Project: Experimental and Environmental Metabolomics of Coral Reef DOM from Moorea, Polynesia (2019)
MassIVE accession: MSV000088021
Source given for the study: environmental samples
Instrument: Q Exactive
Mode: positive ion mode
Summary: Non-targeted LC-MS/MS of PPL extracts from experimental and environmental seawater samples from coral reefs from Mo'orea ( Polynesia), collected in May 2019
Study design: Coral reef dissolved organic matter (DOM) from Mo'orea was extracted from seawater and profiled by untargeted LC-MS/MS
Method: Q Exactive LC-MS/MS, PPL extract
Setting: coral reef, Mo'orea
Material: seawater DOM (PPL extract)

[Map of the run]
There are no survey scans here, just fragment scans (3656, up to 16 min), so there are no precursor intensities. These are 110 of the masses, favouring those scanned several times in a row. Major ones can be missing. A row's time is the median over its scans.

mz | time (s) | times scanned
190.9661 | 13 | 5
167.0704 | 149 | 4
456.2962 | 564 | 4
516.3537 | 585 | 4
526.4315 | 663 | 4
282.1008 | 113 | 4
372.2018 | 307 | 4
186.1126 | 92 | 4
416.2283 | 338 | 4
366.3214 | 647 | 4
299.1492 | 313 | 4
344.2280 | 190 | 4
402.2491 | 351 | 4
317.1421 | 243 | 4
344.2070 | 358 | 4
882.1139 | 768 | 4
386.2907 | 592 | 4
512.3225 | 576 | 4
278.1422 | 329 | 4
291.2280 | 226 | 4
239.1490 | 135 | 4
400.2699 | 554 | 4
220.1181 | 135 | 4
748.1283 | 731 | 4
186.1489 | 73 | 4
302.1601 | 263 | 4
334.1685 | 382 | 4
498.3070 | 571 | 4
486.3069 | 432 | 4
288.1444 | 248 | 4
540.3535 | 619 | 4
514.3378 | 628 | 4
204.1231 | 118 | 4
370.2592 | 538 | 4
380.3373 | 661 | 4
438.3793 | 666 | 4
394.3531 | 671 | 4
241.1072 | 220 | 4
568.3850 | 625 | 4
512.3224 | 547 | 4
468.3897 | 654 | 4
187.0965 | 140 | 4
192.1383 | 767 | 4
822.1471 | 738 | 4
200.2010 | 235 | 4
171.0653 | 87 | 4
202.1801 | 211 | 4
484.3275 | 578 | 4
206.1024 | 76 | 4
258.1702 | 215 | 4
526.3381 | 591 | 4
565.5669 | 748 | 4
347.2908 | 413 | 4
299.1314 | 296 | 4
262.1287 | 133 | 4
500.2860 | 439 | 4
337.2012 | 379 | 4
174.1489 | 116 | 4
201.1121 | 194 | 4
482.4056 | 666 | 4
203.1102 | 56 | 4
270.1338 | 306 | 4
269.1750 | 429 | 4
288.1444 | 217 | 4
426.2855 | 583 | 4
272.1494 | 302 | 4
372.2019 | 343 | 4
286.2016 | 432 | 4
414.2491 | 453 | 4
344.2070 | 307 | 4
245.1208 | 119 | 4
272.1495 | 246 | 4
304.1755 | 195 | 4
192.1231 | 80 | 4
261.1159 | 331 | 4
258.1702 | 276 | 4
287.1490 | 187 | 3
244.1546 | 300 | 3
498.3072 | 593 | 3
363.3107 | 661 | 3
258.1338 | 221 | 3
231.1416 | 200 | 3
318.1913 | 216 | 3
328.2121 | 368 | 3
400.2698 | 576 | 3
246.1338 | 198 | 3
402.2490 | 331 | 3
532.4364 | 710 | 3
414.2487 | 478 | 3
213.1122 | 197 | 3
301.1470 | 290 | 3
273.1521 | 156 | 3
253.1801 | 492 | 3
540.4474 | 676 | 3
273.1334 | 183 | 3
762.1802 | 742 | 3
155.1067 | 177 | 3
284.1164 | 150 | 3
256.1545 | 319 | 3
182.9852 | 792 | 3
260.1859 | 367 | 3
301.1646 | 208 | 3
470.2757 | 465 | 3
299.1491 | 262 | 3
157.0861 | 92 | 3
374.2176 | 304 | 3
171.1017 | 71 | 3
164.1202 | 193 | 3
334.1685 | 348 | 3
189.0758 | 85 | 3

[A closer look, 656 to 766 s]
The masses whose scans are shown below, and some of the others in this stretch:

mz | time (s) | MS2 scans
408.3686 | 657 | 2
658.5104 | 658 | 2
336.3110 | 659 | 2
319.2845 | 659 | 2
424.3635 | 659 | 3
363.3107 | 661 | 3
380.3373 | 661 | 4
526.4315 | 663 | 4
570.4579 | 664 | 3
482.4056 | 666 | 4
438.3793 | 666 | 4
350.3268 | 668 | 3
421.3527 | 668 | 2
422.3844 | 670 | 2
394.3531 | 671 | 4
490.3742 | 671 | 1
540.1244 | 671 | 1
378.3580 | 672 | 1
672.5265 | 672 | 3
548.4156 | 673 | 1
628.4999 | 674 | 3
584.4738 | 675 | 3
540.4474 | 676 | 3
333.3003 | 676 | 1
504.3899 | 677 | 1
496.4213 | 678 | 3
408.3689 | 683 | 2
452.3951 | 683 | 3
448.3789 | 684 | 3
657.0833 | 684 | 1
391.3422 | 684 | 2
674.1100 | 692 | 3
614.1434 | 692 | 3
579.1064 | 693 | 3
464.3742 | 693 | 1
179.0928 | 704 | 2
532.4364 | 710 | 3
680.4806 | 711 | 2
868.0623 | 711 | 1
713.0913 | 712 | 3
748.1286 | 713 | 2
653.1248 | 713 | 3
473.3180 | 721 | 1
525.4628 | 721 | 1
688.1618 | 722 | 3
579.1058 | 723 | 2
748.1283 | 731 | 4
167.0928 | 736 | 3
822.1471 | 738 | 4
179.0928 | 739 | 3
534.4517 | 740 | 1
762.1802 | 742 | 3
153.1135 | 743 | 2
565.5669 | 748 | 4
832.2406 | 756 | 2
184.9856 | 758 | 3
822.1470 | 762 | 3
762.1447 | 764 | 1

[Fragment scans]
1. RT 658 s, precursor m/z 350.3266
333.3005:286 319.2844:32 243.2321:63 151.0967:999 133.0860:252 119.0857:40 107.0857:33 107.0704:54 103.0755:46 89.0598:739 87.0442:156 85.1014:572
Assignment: Tentatively 2-[2-(2-tridecoxyethoxy)ethoxy]ethanol, CCCCCCCCCCCCCOCCOCCOCCO or a related isomer (C19H40O4, [M+NH4]+). (p = 0.56). Class: Organooxygen compounds.
Peak formulas, by exact mass:
333.3005 C19H41O4+
107.0704 C4H11O3+
103.0755 C5H11O2+
87.0442 C4H7O2+
85.1014 C6H13+

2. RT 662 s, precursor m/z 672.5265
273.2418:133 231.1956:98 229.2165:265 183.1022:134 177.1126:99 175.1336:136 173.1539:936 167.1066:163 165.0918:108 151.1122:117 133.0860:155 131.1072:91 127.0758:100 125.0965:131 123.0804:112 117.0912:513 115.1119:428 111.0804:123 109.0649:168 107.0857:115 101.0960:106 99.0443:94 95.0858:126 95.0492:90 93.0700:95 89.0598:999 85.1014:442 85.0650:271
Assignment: Likely formula C34H70O11 ([M+NH4]+, ion C34H74NO11+). (p = 0.89). Class: Organooxygen compounds. This scan alone may not settle the call.
Peak formulas, by exact mass:
273.2418 C16H33O3+
231.1956 C13H27O3+
229.2165 C14H29O2+
183.1022 C10H15O3+
177.1126 C8H17O4+
175.1336 C9H19O3+
173.1539 C10H21O2+
131.1072 C7H15O2+
117.0912 C6H13O2+
115.1119 C7H15O+
111.0804 C7H11O+
109.0649 C7H9O+
107.0857 C8H11+
101.0960 C6H13O+
99.0443 C5H7O2+
95.0858 C7H11+
95.0492 C6H7O+
93.0700 C7H9+
89.0598 C4H9O2+
85.1014 C6H13+
85.0650 C5H9O+
Candidates for C34H70O11 [M+NH4]+, with the chance of each:
CCCCOC(C)COC(C)COC(C)COC(C)COC(C)COC(C)COC(C)COC(C)COC(C)COC(C)CO (0.14)
CCCCOCC(C)OCC(C)OCC(C)OCC(C)OCC(C)OCC(C)OCC(C)OCC(C)OCC(C)OCC(C)O (in silico) (0.11)
not listed (0.75)

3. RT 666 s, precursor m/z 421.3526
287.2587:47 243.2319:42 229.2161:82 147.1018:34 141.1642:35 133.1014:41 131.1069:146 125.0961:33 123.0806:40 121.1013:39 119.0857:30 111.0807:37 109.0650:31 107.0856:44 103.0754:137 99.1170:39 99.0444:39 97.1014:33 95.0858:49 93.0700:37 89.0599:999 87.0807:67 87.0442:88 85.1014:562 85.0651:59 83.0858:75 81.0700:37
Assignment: Likely formula C23H48O6 ([M+H]+, ion C23H49O6+). (p = 0.85). Class: Organooxygen compounds.
Peak formulas, by exact mass:
287.2587 C17H35O3+
243.2319 C15H31O2+
229.2161 C14H29O2+
131.1069 C7H15O2+
107.0856 C8H11+
103.0754 C5H11O2+
95.0858 C7H11+
87.0807 C5H11O+
87.0442 C4H7O2+
85.1014 C6H13+
85.0651 C5H9O+
83.0858 C6H11+

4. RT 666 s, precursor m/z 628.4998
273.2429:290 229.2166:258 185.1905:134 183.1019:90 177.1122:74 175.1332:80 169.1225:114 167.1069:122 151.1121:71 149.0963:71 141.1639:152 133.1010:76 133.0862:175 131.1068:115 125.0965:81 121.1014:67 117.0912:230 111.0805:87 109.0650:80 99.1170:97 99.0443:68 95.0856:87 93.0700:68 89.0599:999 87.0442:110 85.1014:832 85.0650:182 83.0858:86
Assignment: Tentatively CCCCCCCCCCCCCCOCCOCCOCCOCCOCCOCCOCCOCCOCCO or a related isomer (C32H66O10, [M+NH4]+). This scan alone may not settle the call. (p = 0.51).
Peak formulas, by exact mass:
273.2429 C16H33O3+
229.2166 C14H29O2+
185.1905 C12H25O+
183.1019 C10H15O3+
177.1122 C8H17O4+
175.1332 C9H19O3+
169.1225 C10H17O2+
141.1639 C10H21+
131.1068 C7H15O2+
117.0912 C6H13O2+
111.0805 C7H11O+
109.0650 C7H9O+
99.1170 C7H15+
99.0443 C5H7O2+
95.0856 C7H11+
93.0700 C7H9+
89.0599 C4H9O2+
87.0442 C4H7O2+
85.1014 C6H13+
85.0650 C5H9O+
83.0858 C6H11+

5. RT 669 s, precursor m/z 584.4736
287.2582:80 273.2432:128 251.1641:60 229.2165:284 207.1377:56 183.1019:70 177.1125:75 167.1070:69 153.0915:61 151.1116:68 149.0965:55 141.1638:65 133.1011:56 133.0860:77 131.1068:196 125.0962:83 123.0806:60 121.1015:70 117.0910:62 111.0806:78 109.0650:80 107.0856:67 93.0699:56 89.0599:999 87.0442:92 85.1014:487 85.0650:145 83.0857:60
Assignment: Likely formula C30H62O9 ([M+NH4]+, ion C30H66NO9+). (p = 0.93). Class: Organooxygen compounds.
Peak formulas, by exact mass:
287.2582 C17H35O3+
273.2432 C16H33O3+
251.1641 C15H23O3+
229.2165 C14H29O2+
207.1377 C13H19O2+
183.1019 C10H15O3+
177.1125 C8H17O4+
141.1638 C10H21+
131.1068 C7H15O2+
117.0910 C6H13O2+
111.0806 C7H11O+
109.0650 C7H9O+
107.0856 C8H11+
93.0699 C7H9+
89.0599 C4H9O2+
87.0442 C4H7O2+
85.1014 C6H13+
85.0650 C5H9O+
83.0857 C6H11+

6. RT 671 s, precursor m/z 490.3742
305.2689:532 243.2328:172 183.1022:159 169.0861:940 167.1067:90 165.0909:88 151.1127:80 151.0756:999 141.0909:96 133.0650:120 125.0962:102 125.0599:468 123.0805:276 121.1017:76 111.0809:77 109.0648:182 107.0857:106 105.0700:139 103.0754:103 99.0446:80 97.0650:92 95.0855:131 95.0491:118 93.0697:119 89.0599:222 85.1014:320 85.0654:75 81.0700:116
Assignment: Likely formula C26H48O7 ([M+NH4]+, ion C26H52NO7+). This scan alone may not settle the call. (p = 0.90).
Peak formulas, by exact mass:
305.2689 C17H37O4+
243.2328 C15H31O2+
183.1022 C10H15O3+
169.0861 C9H13O3+
151.0756 C9H11O2+
141.0909 C8H13O2+
133.0650 C9H9O+
111.0809 C7H11O+
109.0648 C7H9O+
107.0857 C8H11+
105.0700 C8H9+
103.0754 C5H11O2+
99.0446 C5H7O2+
97.0650 C6H9O+
95.0855 C7H11+
95.0491 C6H7O+
93.0697 C7H9+
85.1014 C6H13+
85.0654 C5H9O+
81.0700 C6H9+

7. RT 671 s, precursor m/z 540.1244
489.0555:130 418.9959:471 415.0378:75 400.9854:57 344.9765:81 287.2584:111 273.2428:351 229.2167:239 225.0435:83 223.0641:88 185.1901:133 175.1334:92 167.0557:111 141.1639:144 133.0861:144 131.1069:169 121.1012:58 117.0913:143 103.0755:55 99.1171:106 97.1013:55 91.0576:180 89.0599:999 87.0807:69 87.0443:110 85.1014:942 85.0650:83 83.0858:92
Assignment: Likely siloxane background ion. This scan alone may not settle the call. (p = 0.93)

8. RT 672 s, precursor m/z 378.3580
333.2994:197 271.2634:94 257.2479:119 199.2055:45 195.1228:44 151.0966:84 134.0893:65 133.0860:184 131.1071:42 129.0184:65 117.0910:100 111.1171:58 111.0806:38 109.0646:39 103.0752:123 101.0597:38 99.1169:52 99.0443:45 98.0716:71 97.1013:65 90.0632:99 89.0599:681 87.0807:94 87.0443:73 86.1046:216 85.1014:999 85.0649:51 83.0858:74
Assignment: Tentatively 2-[2-(2-pentadecoxyethoxy)ethoxy]ethanol, CCCCCCCCCCCCCCCOCCOCCOCCO or a related isomer (C21H44O4, [M+NH4]+). (p = 0.51). Class: Organooxygen compounds.
Peak formulas, by exact mass:
333.2994 C19H41O4+
199.2055 C13H27O+
131.1071 C7H15O2+
117.0910 C6H13O2+
111.1171 C8H15+
103.0752 C5H11O2+
99.1169 C7H15+
99.0443 C5H7O2+
97.1013 C7H13+
87.0807 C5H11O+
87.0443 C4H7O2+
85.1014 C6H13+
85.0649 C5H9O+
83.0858 C6H11+
Candidates for C21H44O4 [M+NH4]+, with the chance of each:
2-[2-(2-pentadecoxyethoxy)ethoxy]ethanol, CCCCCCCCCCCCCCCOCCOCCOCCO (0.28)
not listed (0.72)

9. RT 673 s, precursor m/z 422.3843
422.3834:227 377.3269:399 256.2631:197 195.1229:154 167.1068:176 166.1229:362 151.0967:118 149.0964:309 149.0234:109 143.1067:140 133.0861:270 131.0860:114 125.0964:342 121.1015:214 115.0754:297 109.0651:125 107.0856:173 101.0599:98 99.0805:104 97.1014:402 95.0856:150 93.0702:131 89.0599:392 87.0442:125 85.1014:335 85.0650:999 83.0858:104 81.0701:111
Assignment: Best ion formula, uncertain: C23H52NO5+. (p = 0.68).
Peak formulas, by exact mass:
422.3834 C23H52NO5+ (precursor)
377.3269 C21H45O5+
195.1229 C8H19O5+
166.1229 C10H16NO+
143.1067 C8H15O2+
131.0860 C10H11+
115.0754 C6H11O2+
109.0651 C7H9O+
107.0856 C8H11+
101.0599 C5H9O2+
99.0805 C6H11O+
97.1014 C7H13+
95.0856 C7H11+
93.0702 C7H9+
87.0442 C4H7O2+
85.1014 C6H13+
85.0650 C5H9O+
83.0858 C6H11+
81.0701 C6H9+

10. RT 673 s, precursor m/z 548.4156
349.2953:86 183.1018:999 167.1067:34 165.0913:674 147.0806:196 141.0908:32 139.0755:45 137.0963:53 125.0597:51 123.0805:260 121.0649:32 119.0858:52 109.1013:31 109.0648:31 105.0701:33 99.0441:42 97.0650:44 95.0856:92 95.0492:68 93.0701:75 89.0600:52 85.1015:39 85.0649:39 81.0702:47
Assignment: Best ion formula, uncertain: C27H59NNaO8+. This ion alone may not settle the call. (p = 0.89).
Peak formulas, by exact mass:
349.2953 C19H41O5+
183.1018 C10H15O3+
147.0806 C10H11O+
119.0858 C9H11+
99.0441 C5H7O2+
97.0650 C6H9O+
95.0856 C7H11+
95.0492 C6H7O+
93.0701 C7H9+
81.0702 C6H9+

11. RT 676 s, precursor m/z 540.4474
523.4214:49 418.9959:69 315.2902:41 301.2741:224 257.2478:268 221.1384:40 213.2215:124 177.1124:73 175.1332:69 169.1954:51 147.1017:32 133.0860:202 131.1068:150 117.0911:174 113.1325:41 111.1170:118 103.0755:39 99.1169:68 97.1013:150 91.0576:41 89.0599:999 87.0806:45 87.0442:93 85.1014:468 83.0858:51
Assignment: Tentatively CCCCCCCCCCCCCCOCCOCCOCCOCCOCCOCCOCCO or a related isomer (C28H58O8, [M+NH4]+). (p = 0.52). Class: Organooxygen compounds.
Peak formulas, by exact mass:
523.4214 C28H59O8+
257.2478 C16H33O2+
213.2215 C14H29O+
175.1332 C9H19O3+
169.1954 C12H25+
131.1068 C7H15O2+
117.0911 C6H13O2+
113.1325 C8H17+
111.1170 C8H15+
99.1169 C7H15+
97.1013 C7H13+
87.0806 C5H11O+
87.0442 C4H7O2+
85.1014 C6H13+
83.0858 C6H11+
Candidates for C28H58O8 [M+NH4]+, with the chance of each:
CCCCCCCCCCCCCCOCCOCCOCCOCCOCCOCCOCCO (0.16)
CCCCCCCCCCCCOCC(C)OCC(C)OCCOCCOCCOCCOCCO (0.06)
not listed (0.78)

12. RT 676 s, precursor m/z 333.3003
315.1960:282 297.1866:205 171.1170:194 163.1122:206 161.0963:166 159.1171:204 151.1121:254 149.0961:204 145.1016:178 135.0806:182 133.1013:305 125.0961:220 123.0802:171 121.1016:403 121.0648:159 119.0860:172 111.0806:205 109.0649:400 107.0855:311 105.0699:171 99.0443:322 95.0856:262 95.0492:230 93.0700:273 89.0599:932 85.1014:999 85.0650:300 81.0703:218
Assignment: Tentatively 2-[2-(2-tridecoxyethoxy)ethoxy]ethanol, CCCCCCCCCCCCCOCCOCCOCCO or a related isomer (C19H40O4, [M+H]+). This scan alone may not settle the call. (p = 0.50).
Peak formulas, by exact mass:
119.0860 C9H11+
111.0806 C7H11O+
109.0649 C7H9O+
107.0855 C8H11+
105.0699 C8H9+
99.0443 C5H7O2+
95.0856 C7H11+
95.0492 C6H7O+
93.0700 C7H9+
85.1014 C6H13+
85.0650 C5H9O+
81.0703 C6H9+
Candidates for C19H40O4 [M+H]+, with the chance of each:
2-[2-(2-tridecoxyethoxy)ethoxy]ethanol, CCCCCCCCCCCCCOCCOCCOCCO (0.16)
not listed (0.84)

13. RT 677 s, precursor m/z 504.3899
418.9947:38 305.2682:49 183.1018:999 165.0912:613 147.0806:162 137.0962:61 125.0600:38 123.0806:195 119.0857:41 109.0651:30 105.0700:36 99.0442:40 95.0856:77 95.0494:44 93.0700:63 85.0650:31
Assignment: Best ion formula, uncertain: C27H54NO7+. (p = 0.72).
Peak formulas, by exact mass:
305.2682 C17H37O4+
183.1018 C10H15O3+
147.0806 C10H11O+
119.0857 C9H11+
95.0856 C7H11+
95.0494 C6H7O+
93.0700 C7H9+

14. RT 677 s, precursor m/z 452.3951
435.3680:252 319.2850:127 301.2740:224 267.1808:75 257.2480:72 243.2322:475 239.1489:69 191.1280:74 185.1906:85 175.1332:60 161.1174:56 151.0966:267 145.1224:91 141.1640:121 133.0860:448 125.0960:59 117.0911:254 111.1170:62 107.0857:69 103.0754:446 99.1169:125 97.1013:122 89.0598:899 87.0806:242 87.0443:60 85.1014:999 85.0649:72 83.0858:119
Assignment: Tentatively CCCCCCCCCCCCCCOCCOCCOCCOCCOCCO or a related isomer (C24H50O6, [M+NH4]+). (p = 0.52). Class: Organooxygen compounds.
Peak formulas, by exact mass:
435.3680 C24H51O6+
319.2850 C18H39O4+
267.1808 C12H27O6+
243.2322 C15H31O2+
239.1489 C10H23O6+
191.1280 C9H19O4+
185.1906 C12H25O+
175.1332 C9H19O3+
161.1174 C8H17O3+
145.1224 C8H17O2+
141.1640 C10H21+
117.0911 C6H13O2+
111.1170 C8H15+
107.0857 C8H11+
103.0754 C5H11O2+
99.1169 C7H15+
97.1013 C7H13+
87.0806 C5H11O+
87.0443 C4H7O2+
85.1014 C6H13+
85.0649 C5H9O+
83.0858 C6H11+

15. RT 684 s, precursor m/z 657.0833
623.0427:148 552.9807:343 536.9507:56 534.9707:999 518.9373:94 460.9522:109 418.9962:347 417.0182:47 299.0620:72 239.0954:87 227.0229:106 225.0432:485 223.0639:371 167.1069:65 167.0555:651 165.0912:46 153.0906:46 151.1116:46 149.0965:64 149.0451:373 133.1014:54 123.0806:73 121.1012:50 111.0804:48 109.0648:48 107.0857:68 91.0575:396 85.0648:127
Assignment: Fragments with one fitting formula: 107.0857 C8H11+, 85.0648 C5H9O+.

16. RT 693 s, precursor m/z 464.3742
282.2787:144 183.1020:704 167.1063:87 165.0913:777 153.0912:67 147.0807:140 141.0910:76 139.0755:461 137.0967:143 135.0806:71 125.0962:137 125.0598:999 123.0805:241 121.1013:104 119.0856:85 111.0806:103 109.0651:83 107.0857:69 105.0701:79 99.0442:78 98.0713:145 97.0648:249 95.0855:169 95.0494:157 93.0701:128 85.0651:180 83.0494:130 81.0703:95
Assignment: Best ion formula, uncertain: C28H50NO4+. (p = 0.67).
Peak formulas, by exact mass:
282.2787 C18H36NO+
183.1020 C10H15O3+
147.0807 C10H11O+
141.0910 C8H13O2+
119.0856 C9H11+
111.0806 C7H11O+
109.0651 C7H9O+
107.0857 C8H11+
105.0701 C8H9+
99.0442 C5H7O2+
97.0648 C6H9O+
95.0855 C7H11+
95.0494 C6H7O+
93.0701 C7H9+
85.0651 C5H9O+
83.0494 C5H7O+
81.0703 C6H9+

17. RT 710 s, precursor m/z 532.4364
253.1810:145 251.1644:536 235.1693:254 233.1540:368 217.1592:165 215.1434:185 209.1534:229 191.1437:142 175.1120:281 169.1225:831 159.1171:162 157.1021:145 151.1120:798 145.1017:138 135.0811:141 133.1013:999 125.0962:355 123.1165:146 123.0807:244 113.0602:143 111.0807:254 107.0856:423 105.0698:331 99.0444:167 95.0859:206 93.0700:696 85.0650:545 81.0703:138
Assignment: Ion formula C33H58NO4+; adduct and structure open. (p = 0.97).
Peak formulas, by exact mass:
251.1644 C15H23O3+
235.1693 C15H23O2+
233.1540 C15H21O2+
217.1592 C15H21O+
215.1434 C15H19O+
209.1534 C13H21O2+
191.1437 C13H19O+
175.1120 C12H15O+
169.1225 C10H17O2+
159.1171 C12H15+
157.1021 C12H13+
123.1165 C9H15+
113.0602 C6H9O2+
111.0807 C7H11O+
107.0856 C8H11+
105.0698 C8H9+
99.0444 C5H7O2+
95.0859 C7H11+
93.0700 C7H9+
85.0650 C5H9O+
81.0703 C6H9+

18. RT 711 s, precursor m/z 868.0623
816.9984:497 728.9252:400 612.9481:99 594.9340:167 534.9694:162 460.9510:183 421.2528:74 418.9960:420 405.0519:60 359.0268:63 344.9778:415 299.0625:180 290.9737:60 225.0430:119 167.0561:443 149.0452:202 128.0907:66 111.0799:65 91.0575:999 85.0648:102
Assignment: Fragments with one fitting formula: 167.0561 C6H7N4O2+, 85.0648 C5H9O+.

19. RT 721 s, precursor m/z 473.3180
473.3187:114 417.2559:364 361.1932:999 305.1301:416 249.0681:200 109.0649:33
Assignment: Likely formula C29H45O3P ([M+H]+, ion C29H46O3P+). (p = 0.91). Class: Benzene and substituted derivatives.
Peak formulas, by exact mass:
473.3187 C29H46O3P+ (precursor)
417.2559 C25H38O3P+
361.1932 C21H30O3P+
305.1301 C17H22O3P+
249.0681 C13H14O3P+
Candidates for C29H45O3P [M+H]+, with the chance of each:
CC(C)(C)c1ccc(OP(C)(=O)Oc2ccc(C(C)(C)C)cc2C(C)(C)C)c(C(C)(C)C)c1 (0.25)
bis(2,4-ditert-butylphenyl) methyl phosphite, COP(Oc1ccc(C(C)(C)C)cc1C(C)(C)C)Oc1ccc(C(C)(C)C)cc1C(C)(C)C (0.14)
Cc1cc(C(C)(C)C)c(OP(O)Oc2ccc(C(C)(C)C)cc2C(C)(C)C)c(C(C)(C)C)c1 (0.11)
not listed (0.50)

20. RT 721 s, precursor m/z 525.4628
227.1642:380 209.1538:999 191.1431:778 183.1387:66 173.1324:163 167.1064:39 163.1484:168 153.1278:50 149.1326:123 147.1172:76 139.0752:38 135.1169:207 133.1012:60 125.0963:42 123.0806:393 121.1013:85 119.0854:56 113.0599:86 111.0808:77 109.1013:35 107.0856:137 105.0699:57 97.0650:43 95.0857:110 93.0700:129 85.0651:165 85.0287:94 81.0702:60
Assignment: Best ion formula, uncertain: C31H61N2O4+. This ion alone may not settle the call. (p = 0.89).
Peak formulas, by exact mass:
227.1642 C13H23O3+
209.1538 C13H21O2+
191.1431 C13H19O+
183.1387 C11H19O2+
173.1324 C13H17+
163.1484 C12H19+
153.1278 C10H17O+
149.1326 C11H17+
147.1172 C11H15+
135.1169 C10H15+
119.0854 C9H11+
113.0599 C6H9O2+
111.0808 C7H11O+
107.0856 C8H11+
105.0699 C8H9+
97.0650 C6H9O+
95.0857 C7H11+
93.0700 C7H9+
85.0651 C5H9O+
85.0287 C4H5O2+
81.0702 C6H9+

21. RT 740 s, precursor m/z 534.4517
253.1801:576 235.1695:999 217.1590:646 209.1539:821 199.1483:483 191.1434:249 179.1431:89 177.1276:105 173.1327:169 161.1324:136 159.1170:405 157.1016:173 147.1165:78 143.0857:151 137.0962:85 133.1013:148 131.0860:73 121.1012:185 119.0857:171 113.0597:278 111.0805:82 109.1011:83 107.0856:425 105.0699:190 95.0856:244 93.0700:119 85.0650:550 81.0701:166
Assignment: Ion formula C33H60NO4+; adduct and structure open. (p = 0.97).
Peak formulas, by exact mass:
253.1801 C15H25O3+
235.1695 C15H23O2+
217.1590 C15H21O+
209.1539 C13H21O2+
199.1483 C15H19+
191.1434 C13H19O+
179.1431 C12H19O+
177.1276 C12H17O+
173.1327 C13H17+
161.1324 C12H17+
159.1170 C12H15+
157.1016 C12H13+
147.1165 C11H15+
143.0857 C11H11+
131.0860 C10H11+
119.0857 C9H11+
113.0597 C6H9O2+
111.0805 C7H11O+
109.1011 C8H13+
107.0856 C8H11+
105.0699 C8H9+
95.0856 C7H11+
93.0700 C7H9+
85.0650 C5H9O+
81.0701 C6H9+

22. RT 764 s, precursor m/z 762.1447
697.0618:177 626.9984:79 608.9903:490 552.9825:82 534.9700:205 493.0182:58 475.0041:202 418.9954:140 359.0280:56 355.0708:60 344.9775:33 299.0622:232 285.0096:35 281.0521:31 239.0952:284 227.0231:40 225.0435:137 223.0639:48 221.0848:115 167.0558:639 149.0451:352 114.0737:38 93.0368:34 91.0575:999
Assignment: Likely siloxane background ion. (p = 0.95)

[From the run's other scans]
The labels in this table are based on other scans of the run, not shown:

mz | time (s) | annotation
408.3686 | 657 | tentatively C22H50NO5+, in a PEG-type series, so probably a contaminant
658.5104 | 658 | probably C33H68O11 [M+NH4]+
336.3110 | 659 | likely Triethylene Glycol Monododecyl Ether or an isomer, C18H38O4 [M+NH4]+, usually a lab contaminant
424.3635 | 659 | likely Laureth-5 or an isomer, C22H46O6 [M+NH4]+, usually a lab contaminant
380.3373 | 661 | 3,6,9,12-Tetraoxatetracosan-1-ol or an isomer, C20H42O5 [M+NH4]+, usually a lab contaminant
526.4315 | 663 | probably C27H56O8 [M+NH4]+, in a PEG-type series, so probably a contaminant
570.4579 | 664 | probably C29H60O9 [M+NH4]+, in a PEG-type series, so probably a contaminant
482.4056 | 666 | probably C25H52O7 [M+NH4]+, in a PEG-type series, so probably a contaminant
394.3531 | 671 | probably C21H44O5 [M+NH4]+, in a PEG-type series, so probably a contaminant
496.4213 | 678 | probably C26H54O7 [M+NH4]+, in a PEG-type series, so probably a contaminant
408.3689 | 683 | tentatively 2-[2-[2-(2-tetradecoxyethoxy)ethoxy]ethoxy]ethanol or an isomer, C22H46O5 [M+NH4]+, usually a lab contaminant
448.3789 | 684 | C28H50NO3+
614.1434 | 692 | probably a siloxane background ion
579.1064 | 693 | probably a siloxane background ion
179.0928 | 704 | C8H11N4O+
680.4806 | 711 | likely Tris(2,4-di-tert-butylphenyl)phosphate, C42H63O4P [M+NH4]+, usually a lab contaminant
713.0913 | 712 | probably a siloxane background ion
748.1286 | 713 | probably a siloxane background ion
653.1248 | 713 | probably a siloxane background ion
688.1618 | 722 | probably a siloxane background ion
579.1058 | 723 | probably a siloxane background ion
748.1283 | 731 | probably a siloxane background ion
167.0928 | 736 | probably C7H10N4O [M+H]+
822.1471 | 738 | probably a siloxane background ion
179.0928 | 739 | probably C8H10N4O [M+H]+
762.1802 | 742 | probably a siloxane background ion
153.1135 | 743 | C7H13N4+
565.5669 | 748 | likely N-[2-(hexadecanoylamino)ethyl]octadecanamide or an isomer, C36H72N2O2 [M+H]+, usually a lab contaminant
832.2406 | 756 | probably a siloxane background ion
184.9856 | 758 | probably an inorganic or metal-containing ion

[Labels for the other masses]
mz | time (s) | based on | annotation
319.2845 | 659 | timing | probably [M+H]+ of the molecule that gives 336.3110 (likely Triethylene Glycol Monododecyl Ether or an isomer), usually a lab contaminant
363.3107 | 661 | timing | probably [M+H]+ of the molecule that gives 380.3373 (3,6,9,12-Tetraoxatetracosan-1-ol or an isomer), usually a lab contaminant
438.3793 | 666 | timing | probably [M+NH4]+ of the molecule that gives 421.3527 (C23H48O6)
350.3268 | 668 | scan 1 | tentatively 2-[2-(2-tridecoxyethoxy)ethoxy]ethanol or an isomer, C19H40O4 [M+NH4]+, usually a lab contaminant
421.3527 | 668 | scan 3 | probably C23H48O6 [M+H]+
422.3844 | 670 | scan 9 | tentatively C23H52NO5+, in a PEG-type series, so probably a contaminant
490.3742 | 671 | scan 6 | probably C26H48O7 [M+NH4]+
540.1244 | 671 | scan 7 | probably a siloxane background ion
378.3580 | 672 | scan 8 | tentatively 2-[2-(2-pentadecoxyethoxy)ethoxy]ethanol or an isomer, C21H44O4 [M+NH4]+, usually a lab contaminant
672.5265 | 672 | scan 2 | probably C34H70O11 [M+NH4]+, in a PEG-type series, so probably a contaminant
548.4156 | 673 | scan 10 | tentatively C27H59NNaO8+
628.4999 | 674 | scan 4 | tentatively CCCCCCCCCCCCCCOCCOCCOCCOCCOCCOCCOCCOCCOCCO or an isomer, C32H66O10 [M+NH4]+, usually a lab contaminant
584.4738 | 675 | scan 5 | probably C30H62O9 [M+NH4]+, in a PEG-type series, so probably a contaminant
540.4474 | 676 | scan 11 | tentatively CCCCCCCCCCCCCCOCCOCCOCCOCCOCCOCCOCCO or an isomer, C28H58O8 [M+NH4]+, usually a lab contaminant
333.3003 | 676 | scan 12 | tentatively 2-[2-(2-tridecoxyethoxy)ethoxy]ethanol or an isomer, C19H40O4 [M+H]+, usually a lab contaminant
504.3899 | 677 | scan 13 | tentatively C27H54NO7+
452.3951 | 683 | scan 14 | tentatively CCCCCCCCCCCCCCOCCOCCOCCOCCOCCO or an isomer, C24H50O6 [M+NH4]+, usually a lab contaminant
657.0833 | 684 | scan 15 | unknown
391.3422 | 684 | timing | probably [M+H]+ of the molecule that gives 408.3689 (C22H46O5), usually a lab contaminant
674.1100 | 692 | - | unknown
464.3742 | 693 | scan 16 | tentatively C28H50NO4+
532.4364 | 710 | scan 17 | C33H58NO4+
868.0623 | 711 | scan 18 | unknown
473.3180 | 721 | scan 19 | probably C29H45O3P [M+H]+
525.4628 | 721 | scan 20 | tentatively C31H61N2O4+
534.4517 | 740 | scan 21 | C33H60NO4+
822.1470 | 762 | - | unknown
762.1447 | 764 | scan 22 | probably a siloxane background ion

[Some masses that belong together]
- At 659 s, 2 masses probably come from one molecule, likely Triethylene Glycol Monododecyl Ether or an isomer (C18H38O4), usually a lab contaminant: 336.3110 [M+NH4]+ and 319.2845 [M+H]+.
- At 661 s, 2 masses probably come from one molecule, 3,6,9,12-Tetraoxatetracosan-1-ol or an isomer (C20H42O5), usually a lab contaminant: 380.3373 [M+NH4]+ and 363.3107 [M+H]+.
- At 668 s, 2 masses probably come from one molecule, C23H48O6: 421.3527 [M+H]+ and 438.3793 [M+NH4]+.
- At 683 s, 2 masses probably come from one molecule, tentatively 2-[2-[2-(2-tetradecoxyethoxy)ethoxy]ethoxy]ethanol or an isomer (C22H46O5), usually a lab contaminant: 408.3689 [M+NH4]+ and 391.3422 [M+H]+.